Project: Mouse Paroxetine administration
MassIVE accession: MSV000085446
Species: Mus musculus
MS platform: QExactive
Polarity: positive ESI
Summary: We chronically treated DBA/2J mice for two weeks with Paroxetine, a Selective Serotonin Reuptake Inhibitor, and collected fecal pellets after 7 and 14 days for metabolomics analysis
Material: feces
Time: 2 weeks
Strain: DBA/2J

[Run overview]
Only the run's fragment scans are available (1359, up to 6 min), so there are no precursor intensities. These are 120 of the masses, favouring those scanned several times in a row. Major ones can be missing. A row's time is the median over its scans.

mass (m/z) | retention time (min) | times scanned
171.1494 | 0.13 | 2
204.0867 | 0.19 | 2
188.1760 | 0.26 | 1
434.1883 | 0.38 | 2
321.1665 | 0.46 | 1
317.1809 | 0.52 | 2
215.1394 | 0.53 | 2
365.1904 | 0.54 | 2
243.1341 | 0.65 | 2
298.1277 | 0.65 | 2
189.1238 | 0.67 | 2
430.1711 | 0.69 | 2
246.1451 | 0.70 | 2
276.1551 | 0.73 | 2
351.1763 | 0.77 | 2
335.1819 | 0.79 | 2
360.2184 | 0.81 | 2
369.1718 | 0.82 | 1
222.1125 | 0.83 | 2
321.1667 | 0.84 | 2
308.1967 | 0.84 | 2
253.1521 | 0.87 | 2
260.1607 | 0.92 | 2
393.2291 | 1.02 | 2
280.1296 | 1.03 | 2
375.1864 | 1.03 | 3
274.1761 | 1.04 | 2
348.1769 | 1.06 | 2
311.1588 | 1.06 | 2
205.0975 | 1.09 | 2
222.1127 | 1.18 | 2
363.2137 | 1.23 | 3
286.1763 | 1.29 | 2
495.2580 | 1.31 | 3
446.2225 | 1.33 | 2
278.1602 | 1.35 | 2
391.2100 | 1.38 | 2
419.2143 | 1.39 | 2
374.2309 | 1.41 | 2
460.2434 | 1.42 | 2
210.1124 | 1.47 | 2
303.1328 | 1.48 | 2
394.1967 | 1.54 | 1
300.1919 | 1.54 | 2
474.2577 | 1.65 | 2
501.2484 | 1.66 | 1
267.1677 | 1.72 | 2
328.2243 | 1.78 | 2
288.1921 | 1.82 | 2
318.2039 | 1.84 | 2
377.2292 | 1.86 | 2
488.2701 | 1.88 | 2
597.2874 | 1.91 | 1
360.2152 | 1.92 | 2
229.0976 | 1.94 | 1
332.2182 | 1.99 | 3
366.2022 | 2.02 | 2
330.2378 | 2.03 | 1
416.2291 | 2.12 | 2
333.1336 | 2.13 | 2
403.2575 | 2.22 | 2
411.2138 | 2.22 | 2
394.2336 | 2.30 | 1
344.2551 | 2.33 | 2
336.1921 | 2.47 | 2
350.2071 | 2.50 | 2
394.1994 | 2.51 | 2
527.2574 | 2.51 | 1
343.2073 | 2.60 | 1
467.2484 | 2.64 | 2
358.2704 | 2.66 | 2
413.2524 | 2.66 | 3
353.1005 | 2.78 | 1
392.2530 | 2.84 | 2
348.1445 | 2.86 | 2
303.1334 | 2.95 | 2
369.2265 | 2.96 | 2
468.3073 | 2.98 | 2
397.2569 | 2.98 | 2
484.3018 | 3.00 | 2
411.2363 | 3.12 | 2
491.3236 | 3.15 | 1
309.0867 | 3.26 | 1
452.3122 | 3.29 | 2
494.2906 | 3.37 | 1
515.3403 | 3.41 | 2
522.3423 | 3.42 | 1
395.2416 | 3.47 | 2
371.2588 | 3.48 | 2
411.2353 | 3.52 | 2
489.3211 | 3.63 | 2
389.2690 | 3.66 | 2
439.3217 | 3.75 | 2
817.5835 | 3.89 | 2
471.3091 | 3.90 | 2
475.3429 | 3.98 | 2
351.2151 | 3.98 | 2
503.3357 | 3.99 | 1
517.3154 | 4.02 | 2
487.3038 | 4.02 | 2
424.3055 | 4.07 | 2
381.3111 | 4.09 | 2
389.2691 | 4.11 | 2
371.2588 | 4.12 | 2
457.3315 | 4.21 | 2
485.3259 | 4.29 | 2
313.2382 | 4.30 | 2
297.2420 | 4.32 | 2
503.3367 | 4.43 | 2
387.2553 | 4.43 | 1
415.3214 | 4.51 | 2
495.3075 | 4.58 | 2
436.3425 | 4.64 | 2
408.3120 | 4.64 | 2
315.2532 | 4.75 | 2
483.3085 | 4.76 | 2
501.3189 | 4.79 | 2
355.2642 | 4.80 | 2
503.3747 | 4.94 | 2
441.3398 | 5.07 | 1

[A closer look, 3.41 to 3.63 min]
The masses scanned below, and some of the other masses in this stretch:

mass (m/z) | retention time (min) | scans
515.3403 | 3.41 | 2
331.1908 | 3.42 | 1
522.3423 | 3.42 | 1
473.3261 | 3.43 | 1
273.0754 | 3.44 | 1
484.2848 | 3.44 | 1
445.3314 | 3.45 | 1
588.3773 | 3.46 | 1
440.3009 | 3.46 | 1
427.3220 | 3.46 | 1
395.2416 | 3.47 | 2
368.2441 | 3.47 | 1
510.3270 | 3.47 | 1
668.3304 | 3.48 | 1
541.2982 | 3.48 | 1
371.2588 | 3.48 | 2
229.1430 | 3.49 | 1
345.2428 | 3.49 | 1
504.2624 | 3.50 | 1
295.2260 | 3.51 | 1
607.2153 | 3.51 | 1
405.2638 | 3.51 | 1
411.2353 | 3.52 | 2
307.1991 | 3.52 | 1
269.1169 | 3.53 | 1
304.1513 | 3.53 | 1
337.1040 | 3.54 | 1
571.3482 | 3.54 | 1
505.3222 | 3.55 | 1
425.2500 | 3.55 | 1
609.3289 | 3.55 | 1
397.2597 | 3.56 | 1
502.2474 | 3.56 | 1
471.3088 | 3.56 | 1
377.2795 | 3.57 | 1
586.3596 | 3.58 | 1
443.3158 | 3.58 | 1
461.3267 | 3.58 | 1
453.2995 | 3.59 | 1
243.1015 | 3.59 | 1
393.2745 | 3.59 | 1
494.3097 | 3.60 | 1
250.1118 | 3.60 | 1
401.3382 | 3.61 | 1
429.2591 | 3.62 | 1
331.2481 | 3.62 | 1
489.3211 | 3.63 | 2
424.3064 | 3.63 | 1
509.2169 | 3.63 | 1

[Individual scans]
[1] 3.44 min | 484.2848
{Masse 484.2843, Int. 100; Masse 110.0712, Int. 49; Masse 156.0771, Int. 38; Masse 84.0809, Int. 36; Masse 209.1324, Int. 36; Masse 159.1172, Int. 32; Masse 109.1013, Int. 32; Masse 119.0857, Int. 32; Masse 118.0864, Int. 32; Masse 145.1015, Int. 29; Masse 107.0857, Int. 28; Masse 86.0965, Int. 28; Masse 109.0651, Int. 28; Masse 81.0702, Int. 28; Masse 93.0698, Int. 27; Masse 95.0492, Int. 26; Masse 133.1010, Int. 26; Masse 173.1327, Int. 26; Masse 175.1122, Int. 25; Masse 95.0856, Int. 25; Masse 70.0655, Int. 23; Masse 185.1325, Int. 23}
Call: Small ions: 173.1327 C13H17+, 159.1172 C12H15+, 145.1015 C11H13+, 133.1010 C10H13+, 119.0857 C9H11+, 118.0864 C5H12NO2+, 110.0712 C5H8N3+, 109.1013 C8H13+, 107.0857 C8H11+, 95.0856 C7H11+, 93.0698 C7H9+, 86.0965 C5H12N+, 84.0809 C5H10N+, 81.0702 C6H9+, 70.0655 C4H8N+. Often a marker: 110.0712 (histidine immonium), 86.0965 (leucine or isoleucine immonium), 84.0809 (lysine or pipecolate immonium); isomers are possible. Tentative formulas, best first: C24H42N3O5S+, score 0.32.

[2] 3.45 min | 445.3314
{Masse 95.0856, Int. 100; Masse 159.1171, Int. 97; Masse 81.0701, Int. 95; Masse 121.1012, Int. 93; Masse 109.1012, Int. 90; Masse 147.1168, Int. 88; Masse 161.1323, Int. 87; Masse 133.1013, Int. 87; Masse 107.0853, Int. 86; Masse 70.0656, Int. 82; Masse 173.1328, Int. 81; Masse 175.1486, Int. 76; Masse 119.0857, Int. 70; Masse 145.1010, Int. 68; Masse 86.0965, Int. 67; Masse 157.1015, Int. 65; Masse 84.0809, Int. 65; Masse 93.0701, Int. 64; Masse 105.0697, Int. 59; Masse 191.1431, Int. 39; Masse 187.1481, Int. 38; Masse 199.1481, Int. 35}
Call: Small ions: 173.1328 C13H17+, 161.1323 C12H17+, 159.1171 C12H15+, 157.1015 C12H13+, 147.1168 C11H15+, 145.1010 C11H13+, 133.1013 C10H13+, 121.1012 C9H13+, 119.0857 C9H11+, 109.1012 C8H13+, 107.0853 C8H11+, 105.0697 C8H9+, 95.0856 C7H11+, 93.0701 C7H9+, 86.0965 C5H12N+, 84.0809 C5H10N+, 81.0701 C6H9+, 70.0656 C4H8N+. Often a marker: 86.0965 (leucine or isoleucine immonium), 84.0809 (lysine or pipecolate immonium), 70.0656 (proline immonium); isomers are possible.

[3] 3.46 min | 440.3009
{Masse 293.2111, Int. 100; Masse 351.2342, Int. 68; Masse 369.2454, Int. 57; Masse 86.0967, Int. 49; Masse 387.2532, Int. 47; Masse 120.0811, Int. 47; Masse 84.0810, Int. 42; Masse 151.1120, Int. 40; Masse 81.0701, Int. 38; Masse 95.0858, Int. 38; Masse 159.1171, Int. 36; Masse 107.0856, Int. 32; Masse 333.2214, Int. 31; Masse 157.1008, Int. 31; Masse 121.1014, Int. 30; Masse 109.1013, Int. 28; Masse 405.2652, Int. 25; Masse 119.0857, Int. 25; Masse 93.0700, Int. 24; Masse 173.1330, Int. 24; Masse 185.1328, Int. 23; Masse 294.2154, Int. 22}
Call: Tentative composition C24H42NO6+. Another ion of the same compound would help confirm this. (p = 0.51).
Assigned peaks:
  81.0701 C6H9+
  84.0810 C5H10N+
  86.0967 C5H12N+
  93.0700 C7H9+
  95.0858 C7H11+
  107.0856 C8H11+
  109.1013 C8H13+
  119.0857 C9H11+
  121.1014 C9H13+
  151.1120 C10H15O+
  157.1008 C12H13+
  159.1171 C12H15+
  173.1330 C13H17+
  185.1328 C14H17+
  293.2111 C18H29O3+
  351.2342 C24H31O2+
  387.2532 C24H35O4+ (loss of 2 H2O + NH3)
  405.2652 C24H37O5+ (loss of H2O + NH3)

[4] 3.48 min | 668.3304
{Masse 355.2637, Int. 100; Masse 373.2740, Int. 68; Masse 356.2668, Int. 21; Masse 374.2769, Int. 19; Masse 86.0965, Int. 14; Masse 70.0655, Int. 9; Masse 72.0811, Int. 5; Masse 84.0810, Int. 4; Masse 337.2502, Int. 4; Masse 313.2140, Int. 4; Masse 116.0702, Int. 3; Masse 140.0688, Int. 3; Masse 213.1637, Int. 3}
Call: Ion C30H54NO13S+, likely [M+NH4]+ of C30H50O13S; structure open. (p = 0.95). Class: Steroids and steroid derivatives.
Assigned peaks:
  355.2637 C24H35O2+
  373.2740 C24H37O3+

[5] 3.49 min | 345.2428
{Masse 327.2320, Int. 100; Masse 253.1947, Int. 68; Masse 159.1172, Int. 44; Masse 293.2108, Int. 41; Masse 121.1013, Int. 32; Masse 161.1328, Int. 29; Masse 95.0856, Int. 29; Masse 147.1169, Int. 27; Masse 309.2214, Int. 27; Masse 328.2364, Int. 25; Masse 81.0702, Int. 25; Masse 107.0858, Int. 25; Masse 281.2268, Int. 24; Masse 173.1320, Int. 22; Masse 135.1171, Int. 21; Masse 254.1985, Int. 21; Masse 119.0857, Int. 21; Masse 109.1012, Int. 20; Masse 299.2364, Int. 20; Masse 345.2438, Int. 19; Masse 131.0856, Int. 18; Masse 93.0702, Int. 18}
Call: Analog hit: Deoxycholic acid | CC(CCC(=O)O)C1CCC2C3CCC4CC(O)CCC4(C)C3CC(O)C12C | [M+H-H2O]+ | delta -30.0470 | -C2H6. Ion formula C22H33O3+. The link is tentative.
Assigned peaks:
  81.0702 C6H9+
  93.0702 C7H9+
  95.0856 C7H11+
  107.0858 C8H11+
  109.1012 C8H13+
  119.0857 C9H11+
  121.1013 C9H13+
  131.0856 C10H11+
  135.1171 C10H15+
  147.1169 C11H15+
  159.1172 C12H15+
  161.1328 C12H17+
  173.1320 C13H17+
  281.2268 C21H29+ (loss of CH2O2 + H2O)
  309.2214 C22H29O+ (loss of 2 H2O)
  327.2320 C22H31O2+ (loss of H2O)
  345.2438 C22H33O3+ (precursor)

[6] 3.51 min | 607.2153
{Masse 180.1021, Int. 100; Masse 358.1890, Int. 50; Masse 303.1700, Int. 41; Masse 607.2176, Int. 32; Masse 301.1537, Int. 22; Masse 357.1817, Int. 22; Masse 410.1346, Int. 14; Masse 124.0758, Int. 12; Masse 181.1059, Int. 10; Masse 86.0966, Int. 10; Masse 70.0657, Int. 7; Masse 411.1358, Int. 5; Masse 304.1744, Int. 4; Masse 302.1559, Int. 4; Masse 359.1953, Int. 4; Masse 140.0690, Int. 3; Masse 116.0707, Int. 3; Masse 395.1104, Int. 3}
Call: Small ions: 86.0966 C5H12N+, 70.0657 C4H8N+.

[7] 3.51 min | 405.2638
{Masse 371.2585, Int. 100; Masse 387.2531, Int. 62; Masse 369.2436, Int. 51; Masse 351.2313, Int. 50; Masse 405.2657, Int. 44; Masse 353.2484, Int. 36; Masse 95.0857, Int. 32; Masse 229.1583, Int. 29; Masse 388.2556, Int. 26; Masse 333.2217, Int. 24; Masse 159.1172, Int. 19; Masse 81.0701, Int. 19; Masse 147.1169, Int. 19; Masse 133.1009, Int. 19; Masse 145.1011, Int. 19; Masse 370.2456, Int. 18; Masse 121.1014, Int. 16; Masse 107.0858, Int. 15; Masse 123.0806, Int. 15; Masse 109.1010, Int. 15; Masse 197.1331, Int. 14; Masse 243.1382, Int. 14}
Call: Composition C24H37O5+; not identified further. (p = 0.98). Class: Steroids and steroid derivatives.
Assigned peaks:
  81.0701 C6H9+
  95.0857 C7H11+
  107.0858 C8H11+
  109.1010 C8H13+
  121.1014 C9H13+
  123.0806 C8H11O+
  133.1009 C10H13+
  145.1011 C11H13+
  147.1169 C11H15+
  159.1172 C12H15+
  197.1331 C15H17+
  229.1583 C16H21O+
  243.1382 C16H19O2+
  333.2217 C24H29O+
  351.2313 C24H31O2+ (loss of 3 H2O)
  369.2436 C24H33O3+ (loss of 2 H2O)
  387.2531 C24H35O4+ (loss of H2O)
  405.2657 C24H37O5+ (precursor)

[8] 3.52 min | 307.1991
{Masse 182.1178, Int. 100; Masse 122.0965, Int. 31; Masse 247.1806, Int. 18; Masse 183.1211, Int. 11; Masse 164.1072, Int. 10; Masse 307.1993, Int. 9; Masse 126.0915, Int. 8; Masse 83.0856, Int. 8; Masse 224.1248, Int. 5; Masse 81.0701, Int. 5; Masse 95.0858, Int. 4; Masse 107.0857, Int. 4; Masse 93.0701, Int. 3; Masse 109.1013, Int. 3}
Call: Tentative composition C17H27N2O3+. (p = 0.51).
Assigned peaks:
  81.0701 C6H9+
  83.0856 C6H11+
  122.0965 C8H12N+
  126.0915 C7H12NO+
  164.1072 C10H14NO+
  182.1178 C10H16NO2+
  247.1806 C15H23N2O+ (loss of C2H4O2)
  307.1993 C17H27N2O3+ (precursor)

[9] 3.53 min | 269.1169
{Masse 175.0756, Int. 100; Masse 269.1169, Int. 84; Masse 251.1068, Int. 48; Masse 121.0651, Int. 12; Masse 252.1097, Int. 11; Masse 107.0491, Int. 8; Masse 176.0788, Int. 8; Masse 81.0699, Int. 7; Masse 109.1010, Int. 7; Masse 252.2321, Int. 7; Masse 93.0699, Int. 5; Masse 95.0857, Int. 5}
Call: Composition C17H17O3+; not identified further. (p = 1.00).
Assigned peaks:
  81.0699 C6H9+
  93.0699 C7H9+
  95.0857 C7H11+
  107.0491 C7H7O+
  121.0651 C8H9O+
  175.0756 C11H11O2+ (loss of C6H6O)
  251.1068 C17H15O2+ (loss of H2O)
  269.1169 C17H17O3+ (precursor)

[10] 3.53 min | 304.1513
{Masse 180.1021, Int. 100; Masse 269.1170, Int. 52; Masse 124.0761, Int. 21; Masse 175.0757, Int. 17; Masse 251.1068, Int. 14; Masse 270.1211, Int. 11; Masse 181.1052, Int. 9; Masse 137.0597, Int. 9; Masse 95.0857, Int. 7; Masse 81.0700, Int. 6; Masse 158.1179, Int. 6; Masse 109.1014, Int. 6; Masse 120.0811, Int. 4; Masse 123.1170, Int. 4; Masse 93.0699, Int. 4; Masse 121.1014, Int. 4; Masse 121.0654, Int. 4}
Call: Tentative composition C12H22N3O6+. This spectrum alone may not be enough to confirm it. (p = 0.67).
Chance of each structure for C12H21N3O6 [M+H]+:
  Nicotianamine, NC(CCNC(CCN1CCC1C(=O)O)C(=O)O)C(=O)O: 0.30
  something else: 0.70
Assigned peaks:
  81.0700 C6H9+
  93.0699 C7H9+
  95.0857 C7H11+
  109.1014 C8H13+
  123.1170 C9H15+
  124.0761 C7H10NO+
  137.0597 C8H9O2+
  158.1179 C8H16NO2+
  175.0757 C11H11O2+
  180.1021 C10H14NO2+

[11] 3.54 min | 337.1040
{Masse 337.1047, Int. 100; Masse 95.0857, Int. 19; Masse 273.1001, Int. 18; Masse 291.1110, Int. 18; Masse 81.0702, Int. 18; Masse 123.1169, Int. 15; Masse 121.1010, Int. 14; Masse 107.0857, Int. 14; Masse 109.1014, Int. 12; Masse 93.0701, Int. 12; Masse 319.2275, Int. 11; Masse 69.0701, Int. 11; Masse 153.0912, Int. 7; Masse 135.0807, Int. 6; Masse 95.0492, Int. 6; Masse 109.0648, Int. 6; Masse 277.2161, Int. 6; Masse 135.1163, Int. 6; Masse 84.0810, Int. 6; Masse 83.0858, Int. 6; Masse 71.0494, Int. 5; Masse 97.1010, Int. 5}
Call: Small ions: 135.1163 C10H15+, 123.1169 C9H15+, 121.1010 C9H13+, 109.1014 C8H13+, 107.0857 C8H11+, 97.1010 C7H13+, 95.0857 C7H11+, 93.0701 C7H9+, 84.0810 C5H10N+, 83.0858 C6H11+, 81.0702 C6H9+, 69.0701 C5H9+. Often a marker: 84.0810 (lysine or pipecolate immonium); isomers are possible. Tentative formulas, best first: C15H17N2O7+, score 0.15.

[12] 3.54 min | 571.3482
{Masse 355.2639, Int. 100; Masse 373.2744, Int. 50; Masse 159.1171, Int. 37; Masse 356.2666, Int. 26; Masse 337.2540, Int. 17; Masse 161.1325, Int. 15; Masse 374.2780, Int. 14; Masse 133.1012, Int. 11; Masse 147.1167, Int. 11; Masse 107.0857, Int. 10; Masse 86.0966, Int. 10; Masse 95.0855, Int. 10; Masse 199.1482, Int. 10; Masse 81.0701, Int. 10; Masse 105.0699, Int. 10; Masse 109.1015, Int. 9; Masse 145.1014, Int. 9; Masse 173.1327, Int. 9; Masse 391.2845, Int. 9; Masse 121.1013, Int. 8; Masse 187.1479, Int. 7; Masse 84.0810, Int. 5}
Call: Small ions: 173.1327 C13H17+, 161.1325 C12H17+, 159.1171 C12H15+, 147.1167 C11H15+, 145.1014 C11H13+, 133.1012 C10H13+, 121.1013 C9H13+, 109.1015 C8H13+, 107.0857 C8H11+, 105.0699 C8H9+, 95.0855 C7H11+, 86.0966 C5H12N+, 81.0701 C6H9+.

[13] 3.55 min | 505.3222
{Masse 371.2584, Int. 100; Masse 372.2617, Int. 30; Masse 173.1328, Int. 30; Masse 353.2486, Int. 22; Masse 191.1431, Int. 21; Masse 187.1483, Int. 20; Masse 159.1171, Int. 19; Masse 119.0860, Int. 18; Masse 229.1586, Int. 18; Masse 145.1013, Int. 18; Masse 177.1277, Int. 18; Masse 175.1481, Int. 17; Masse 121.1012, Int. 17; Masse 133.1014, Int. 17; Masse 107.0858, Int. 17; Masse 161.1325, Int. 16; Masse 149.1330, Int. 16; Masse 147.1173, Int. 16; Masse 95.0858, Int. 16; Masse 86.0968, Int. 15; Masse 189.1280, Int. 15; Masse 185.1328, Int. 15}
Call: Small ions: 173.1328 C13H17+, 161.1325 C12H17+, 159.1171 C12H15+, 149.1330 C11H17+, 147.1173 C11H15+, 145.1013 C11H13+, 133.1014 C10H13+, 121.1012 C9H13+, 119.0860 C9H11+, 107.0858 C8H11+, 95.0858 C7H11+, 86.0968 C5H12N+. Often a marker: 86.0968 (leucine or isoleucine immonium); isomers are possible.

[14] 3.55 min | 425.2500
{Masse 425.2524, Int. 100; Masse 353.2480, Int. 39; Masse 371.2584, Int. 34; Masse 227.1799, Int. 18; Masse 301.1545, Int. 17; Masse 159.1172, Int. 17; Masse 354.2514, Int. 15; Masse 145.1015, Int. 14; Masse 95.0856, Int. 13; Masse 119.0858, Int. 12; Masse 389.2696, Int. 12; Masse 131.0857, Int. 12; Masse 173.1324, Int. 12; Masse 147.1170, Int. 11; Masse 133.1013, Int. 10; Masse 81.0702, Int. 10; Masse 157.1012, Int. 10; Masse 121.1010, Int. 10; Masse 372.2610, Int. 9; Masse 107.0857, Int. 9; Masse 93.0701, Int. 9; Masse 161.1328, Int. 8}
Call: Small ions: 173.1324 C13H17+, 161.1328 C12H17+, 159.1172 C12H15+, 157.1012 C12H13+, 147.1170 C11H15+, 145.1015 C11H13+, 133.1013 C10H13+, 131.0857 C10H11+, 121.1010 C9H13+, 119.0858 C9H11+, 107.0857 C8H11+, 95.0856 C7H11+, 93.0701 C7H9+, 81.0702 C6H9+.

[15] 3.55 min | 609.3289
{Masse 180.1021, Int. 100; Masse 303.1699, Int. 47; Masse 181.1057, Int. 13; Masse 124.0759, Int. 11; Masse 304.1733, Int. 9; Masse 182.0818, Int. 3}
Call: Tentative composition C33H45N4O7+. (p = 0.87). Class: Tetrapyrroles and derivatives.
Assigned peaks:
  124.0759 C7H10NO+
  180.1021 C10H14NO2+
  303.1699 C17H23N2O3+

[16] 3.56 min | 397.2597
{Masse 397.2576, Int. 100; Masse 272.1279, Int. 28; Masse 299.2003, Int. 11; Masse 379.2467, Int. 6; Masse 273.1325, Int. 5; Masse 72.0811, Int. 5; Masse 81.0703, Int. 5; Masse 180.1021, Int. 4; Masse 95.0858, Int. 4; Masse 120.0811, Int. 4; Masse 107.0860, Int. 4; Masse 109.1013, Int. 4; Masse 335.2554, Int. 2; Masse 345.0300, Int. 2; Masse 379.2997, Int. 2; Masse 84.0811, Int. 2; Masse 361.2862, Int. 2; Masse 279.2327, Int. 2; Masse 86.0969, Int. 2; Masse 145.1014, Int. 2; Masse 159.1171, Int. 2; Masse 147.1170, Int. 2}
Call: Small ions: 159.1171 C12H15+, 147.1170 C11H15+, 145.1014 C11H13+, 109.1013 C8H13+, 107.0860 C8H11+, 95.0858 C7H11+, 86.0969 C5H12N+, 84.0811 C5H10N+, 81.0703 C6H9+, 72.0811 C4H10N+. Tentative formulas, best first: C23H33N4O2+, score 0.35.

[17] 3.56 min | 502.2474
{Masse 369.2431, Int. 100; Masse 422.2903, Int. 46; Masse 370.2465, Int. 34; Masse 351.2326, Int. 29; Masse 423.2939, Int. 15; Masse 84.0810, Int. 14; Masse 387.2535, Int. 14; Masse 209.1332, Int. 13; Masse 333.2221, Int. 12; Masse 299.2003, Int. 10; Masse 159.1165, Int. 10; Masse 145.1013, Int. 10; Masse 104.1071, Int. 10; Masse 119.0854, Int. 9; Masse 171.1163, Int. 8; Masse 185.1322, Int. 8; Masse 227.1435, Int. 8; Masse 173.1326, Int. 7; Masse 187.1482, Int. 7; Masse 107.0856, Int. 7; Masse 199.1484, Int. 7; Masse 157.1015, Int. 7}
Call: Tentative composition C24H40NO8S+.

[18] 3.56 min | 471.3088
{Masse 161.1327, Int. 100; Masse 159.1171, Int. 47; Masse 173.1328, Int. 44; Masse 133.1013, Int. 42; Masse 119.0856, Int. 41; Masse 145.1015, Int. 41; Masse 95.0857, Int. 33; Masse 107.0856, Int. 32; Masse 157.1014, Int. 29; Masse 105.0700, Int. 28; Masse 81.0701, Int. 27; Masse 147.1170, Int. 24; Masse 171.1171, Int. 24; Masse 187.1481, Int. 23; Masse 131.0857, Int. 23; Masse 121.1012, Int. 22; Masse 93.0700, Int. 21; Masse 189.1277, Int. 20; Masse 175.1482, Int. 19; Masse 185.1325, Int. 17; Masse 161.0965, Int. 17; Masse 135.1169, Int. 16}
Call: Ion C29H43O5+, likely [M+H]+ of C29H42O5; structure open. (p = 0.86).
Assigned peaks:
  81.0701 C6H9+
  93.0700 C7H9+
  95.0857 C7H11+
  105.0700 C8H9+
  107.0856 C8H11+
  119.0856 C9H11+
  121.1012 C9H13+
  131.0857 C10H11+
  133.1013 C10H13+
  135.1169 C10H15+
  145.1015 C11H13+
  147.1170 C11H15+
  157.1014 C12H13+
  159.1171 C12H15+
  161.0965 C11H13O+
  161.1327 C12H17+
  171.1171 C13H15+
  173.1328 C13H17+
  175.1482 C13H19+
  185.1325 C14H17+
  187.1481 C14H19+
  189.1277 C13H17O+

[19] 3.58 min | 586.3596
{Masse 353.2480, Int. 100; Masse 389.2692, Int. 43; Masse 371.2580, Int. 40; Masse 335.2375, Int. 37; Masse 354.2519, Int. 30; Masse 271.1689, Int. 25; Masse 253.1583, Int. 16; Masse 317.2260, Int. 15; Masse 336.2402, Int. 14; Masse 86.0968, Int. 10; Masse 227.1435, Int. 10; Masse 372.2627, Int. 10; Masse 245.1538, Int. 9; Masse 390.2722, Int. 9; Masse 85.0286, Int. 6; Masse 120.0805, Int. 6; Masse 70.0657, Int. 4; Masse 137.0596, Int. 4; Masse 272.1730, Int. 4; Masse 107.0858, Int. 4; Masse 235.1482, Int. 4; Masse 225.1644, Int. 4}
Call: Tentative composition C30H52NO10+. This spectrum alone may not be enough to confirm it. Some main peaks are unassigned, so the spectrum may be mixed.

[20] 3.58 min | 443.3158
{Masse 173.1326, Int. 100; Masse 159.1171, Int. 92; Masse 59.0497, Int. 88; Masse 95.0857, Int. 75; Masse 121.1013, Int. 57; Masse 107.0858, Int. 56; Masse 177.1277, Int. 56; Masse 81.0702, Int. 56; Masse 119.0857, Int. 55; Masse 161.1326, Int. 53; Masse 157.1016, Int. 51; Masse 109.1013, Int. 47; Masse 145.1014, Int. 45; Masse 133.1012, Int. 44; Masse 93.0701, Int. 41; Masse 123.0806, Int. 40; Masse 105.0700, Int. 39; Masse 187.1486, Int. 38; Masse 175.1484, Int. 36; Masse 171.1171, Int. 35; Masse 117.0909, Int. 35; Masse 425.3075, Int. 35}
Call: Neutral losses: H2O to 425.3075. Small ions: 173.1326 C13H17+, 171.1171 C13H15+, 161.1326 C12H17+, 159.1171 C12H15+, 157.1016 C12H13+, 145.1014 C11H13+, 133.1012 C10H13+, 121.1013 C9H13+, 119.0857 C9H11+, 109.1013 C8H13+, 107.0858 C8H11+, 105.0700 C8H9+, 95.0857 C7H11+, 93.0701 C7H9+, 81.0702 C6H9+, 59.0497 C3H7O+.

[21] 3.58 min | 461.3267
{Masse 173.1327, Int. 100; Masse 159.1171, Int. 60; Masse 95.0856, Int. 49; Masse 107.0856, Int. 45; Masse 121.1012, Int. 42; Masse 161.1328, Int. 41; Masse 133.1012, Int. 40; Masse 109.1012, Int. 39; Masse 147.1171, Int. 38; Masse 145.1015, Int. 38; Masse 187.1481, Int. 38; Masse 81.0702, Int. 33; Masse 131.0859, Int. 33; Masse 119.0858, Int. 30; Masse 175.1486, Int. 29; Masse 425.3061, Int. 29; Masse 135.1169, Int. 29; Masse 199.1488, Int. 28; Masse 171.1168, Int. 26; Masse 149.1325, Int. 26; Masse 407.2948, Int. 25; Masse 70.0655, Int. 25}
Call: Neutral losses: 2 H2O to 425.3061, 3 H2O to 407.2948. Small ions: 173.1327 C13H17+, 171.1168 C13H15+, 161.1328 C12H17+, 159.1171 C12H15+, 149.1325 C11H17+, 147.1171 C11H15+, 145.1015 C11H13+, 135.1169 C10H15+, 133.1012 C10H13+, 131.0859 C10H11+, 121.1012 C9H13+, 119.0858 C9H11+, 109.1012 C8H13+, 107.0856 C8H11+, 95.0856 C7H11+, 81.0702 C6H9+, 70.0655 C4H8N+. Often a marker: 70.0655 (proline immonium); isomers are possible.

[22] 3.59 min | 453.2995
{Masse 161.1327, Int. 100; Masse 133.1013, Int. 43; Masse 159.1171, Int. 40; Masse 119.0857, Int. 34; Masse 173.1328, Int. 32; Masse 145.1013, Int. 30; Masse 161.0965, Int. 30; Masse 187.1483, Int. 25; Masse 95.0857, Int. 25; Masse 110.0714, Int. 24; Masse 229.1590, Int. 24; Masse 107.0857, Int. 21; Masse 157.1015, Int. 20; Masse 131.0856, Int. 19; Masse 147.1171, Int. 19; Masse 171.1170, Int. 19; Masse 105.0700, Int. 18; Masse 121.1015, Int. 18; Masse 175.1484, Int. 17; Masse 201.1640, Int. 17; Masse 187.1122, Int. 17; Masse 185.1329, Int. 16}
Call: Appears at about the same time as scan 18, and together they fit one molecule, C29H42O5, as [M+H]+ there and [M+H-H2O]+ here. That would make the ion C29H41O4+.
Assigned peaks:
  95.0857 C7H11+
  105.0700 C8H9+
  107.0857 C8H11+
  119.0857 C9H11+
  121.1015 C9H13+
  131.0856 C10H11+
  133.1013 C10H13+
  145.1013 C11H13+
  147.1171 C11H15+
  157.1015 C12H13+
  159.1171 C12H15+
  161.0965 C11H13O+
  161.1327 C12H17+
  171.1170 C13H15+
  173.1328 C13H17+
  175.1484 C13H19+
  185.1329 C14H17+
  187.1122 C13H15O+
  187.1483 C14H19+
  201.1640 C15H21+
  229.1590 C16H21O+

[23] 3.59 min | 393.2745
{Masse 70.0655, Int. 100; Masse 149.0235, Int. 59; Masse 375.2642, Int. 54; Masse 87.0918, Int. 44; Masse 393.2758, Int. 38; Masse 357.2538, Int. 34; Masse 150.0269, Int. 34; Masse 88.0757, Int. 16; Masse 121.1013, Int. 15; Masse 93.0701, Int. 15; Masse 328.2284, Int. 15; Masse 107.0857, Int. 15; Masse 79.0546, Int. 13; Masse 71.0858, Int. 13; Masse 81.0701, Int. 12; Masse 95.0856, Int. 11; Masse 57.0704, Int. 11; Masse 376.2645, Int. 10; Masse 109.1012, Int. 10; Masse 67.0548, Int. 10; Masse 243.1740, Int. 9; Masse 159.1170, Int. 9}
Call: Tentative composition C22H37N2O4+. (p = 0.80).
Assigned peaks:
  57.0704 C4H9+
  67.0548 C5H7+
  70.0655 C4H8N+
  71.0858 C5H11+
  79.0546 C6H7+
  81.0701 C6H9+
  87.0918 C4H11N2+
  88.0757 C4H10NO+
  93.0701 C7H9+
  95.0856 C7H11+
  107.0857 C8H11+
  109.1012 C8H13+
  121.1013 C9H13+
  149.0235 C8H5O3+
  159.1170 C12H15+
  243.1740 C17H23O+
  328.2284 C21H30NO2+
  357.2538 C22H33N2O2+ (loss of 2 H2O)
  375.2642 C22H35N2O3+ (loss of H2O)
  393.2758 C22H37N2O4+ (precursor)

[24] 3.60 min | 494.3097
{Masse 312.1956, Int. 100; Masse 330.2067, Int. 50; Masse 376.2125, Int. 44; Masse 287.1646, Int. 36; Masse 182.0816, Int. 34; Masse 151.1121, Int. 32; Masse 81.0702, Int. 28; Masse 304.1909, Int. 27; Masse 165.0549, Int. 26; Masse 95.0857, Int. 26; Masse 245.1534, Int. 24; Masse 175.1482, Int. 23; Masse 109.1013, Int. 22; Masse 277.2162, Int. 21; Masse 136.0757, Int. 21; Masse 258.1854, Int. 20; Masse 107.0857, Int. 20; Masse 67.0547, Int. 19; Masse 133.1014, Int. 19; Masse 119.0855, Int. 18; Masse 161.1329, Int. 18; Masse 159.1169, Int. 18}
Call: Ion C27H44NO7+, likely [M+H]+ of C27H43NO7; structure open. (p = 0.71).
Assigned peaks:
  67.0547 C5H7+
  81.0702 C6H9+
  95.0857 C7H11+
  107.0857 C8H11+
  109.1013 C8H13+
  119.0855 C9H11+
  133.1014 C10H13+
  136.0757 C8H10NO+
  151.1121 C10H15O+
  159.1169 C12H15+
  161.1329 C12H17+
  165.0549 C9H9O3+
  175.1482 C13H19+
  182.0816 C9H12NO3+
  245.1534 C16H21O2+
  258.1854 C17H24NO+
  277.2162 C18H29O2+
  287.1646 C18H23O3+
  304.1909 C18H26NO3+
  330.2067 C20H28NO3+
  376.2125 C21H30NO5+

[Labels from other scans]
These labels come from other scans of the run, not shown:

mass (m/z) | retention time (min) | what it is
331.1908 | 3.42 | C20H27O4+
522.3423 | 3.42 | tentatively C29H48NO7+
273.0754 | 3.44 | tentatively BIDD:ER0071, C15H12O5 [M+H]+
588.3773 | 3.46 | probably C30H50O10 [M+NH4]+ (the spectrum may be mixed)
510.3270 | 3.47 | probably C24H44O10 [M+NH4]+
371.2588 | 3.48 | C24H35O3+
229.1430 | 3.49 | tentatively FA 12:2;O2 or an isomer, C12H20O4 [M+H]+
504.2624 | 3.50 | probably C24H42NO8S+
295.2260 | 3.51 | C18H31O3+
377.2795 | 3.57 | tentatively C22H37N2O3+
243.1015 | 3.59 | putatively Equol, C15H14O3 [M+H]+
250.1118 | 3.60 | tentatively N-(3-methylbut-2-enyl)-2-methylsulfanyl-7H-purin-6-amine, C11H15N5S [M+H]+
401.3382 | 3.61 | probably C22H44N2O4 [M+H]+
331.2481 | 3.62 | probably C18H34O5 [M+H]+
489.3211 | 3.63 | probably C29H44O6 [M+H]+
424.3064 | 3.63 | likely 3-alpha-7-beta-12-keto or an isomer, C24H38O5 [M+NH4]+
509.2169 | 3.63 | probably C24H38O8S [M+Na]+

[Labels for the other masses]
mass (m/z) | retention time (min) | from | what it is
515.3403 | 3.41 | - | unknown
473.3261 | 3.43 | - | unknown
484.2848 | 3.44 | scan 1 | unknown
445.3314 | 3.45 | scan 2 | unknown
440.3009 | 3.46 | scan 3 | tentatively C24H42NO6+
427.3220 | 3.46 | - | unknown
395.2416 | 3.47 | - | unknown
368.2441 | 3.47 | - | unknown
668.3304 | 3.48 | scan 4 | probably C30H50O13S [M+NH4]+
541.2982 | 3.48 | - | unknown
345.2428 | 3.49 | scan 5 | C22H33O3+
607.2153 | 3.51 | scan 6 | unknown
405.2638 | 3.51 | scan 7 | C24H37O5+
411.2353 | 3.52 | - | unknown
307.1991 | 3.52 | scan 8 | tentatively C17H27N2O3+
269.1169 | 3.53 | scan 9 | C17H17O3+
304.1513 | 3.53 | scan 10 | tentatively C12H22N3O6+
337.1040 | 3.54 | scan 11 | unknown
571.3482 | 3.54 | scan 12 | unknown
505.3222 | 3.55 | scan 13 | unknown
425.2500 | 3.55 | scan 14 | unknown
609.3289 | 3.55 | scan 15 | tentatively C33H45N4O7+
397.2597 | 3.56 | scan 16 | unknown
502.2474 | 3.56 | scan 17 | tentatively C24H40NO8S+
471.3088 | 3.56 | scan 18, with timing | probably [M+H-H2O]+ of the molecule that gives 489.3211 (C29H44O6)
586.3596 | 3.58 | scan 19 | tentatively C30H52NO10+ (the spectrum may be mixed)
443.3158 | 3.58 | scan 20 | unknown
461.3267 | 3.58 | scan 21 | unknown
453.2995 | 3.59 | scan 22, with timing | probably [M+H-2H2O]+ of the molecule that gives 489.3211 (C29H44O6)
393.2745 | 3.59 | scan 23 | tentatively C22H37N2O4+
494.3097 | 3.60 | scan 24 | probably C27H43NO7 [M+H]+
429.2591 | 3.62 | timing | probably [M+Na]+ of the molecule that gives 424.3064 (likely 3-alpha-7-beta-12-keto or an isomer)

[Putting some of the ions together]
- At 3.63 min, 3 masses probably come from one molecule, C29H44O6: 489.3211 [M+H]+, 471.3088 [M+H-H2O]+ and 453.2995 [M+H-2H2O]+.
- At 3.63 min, 2 masses probably come from one molecule, likely 3-alpha-7-beta-12-keto or an isomer (C24H38O5): 424.3064 [M+NH4]+ and 429.2591 [M+Na]+.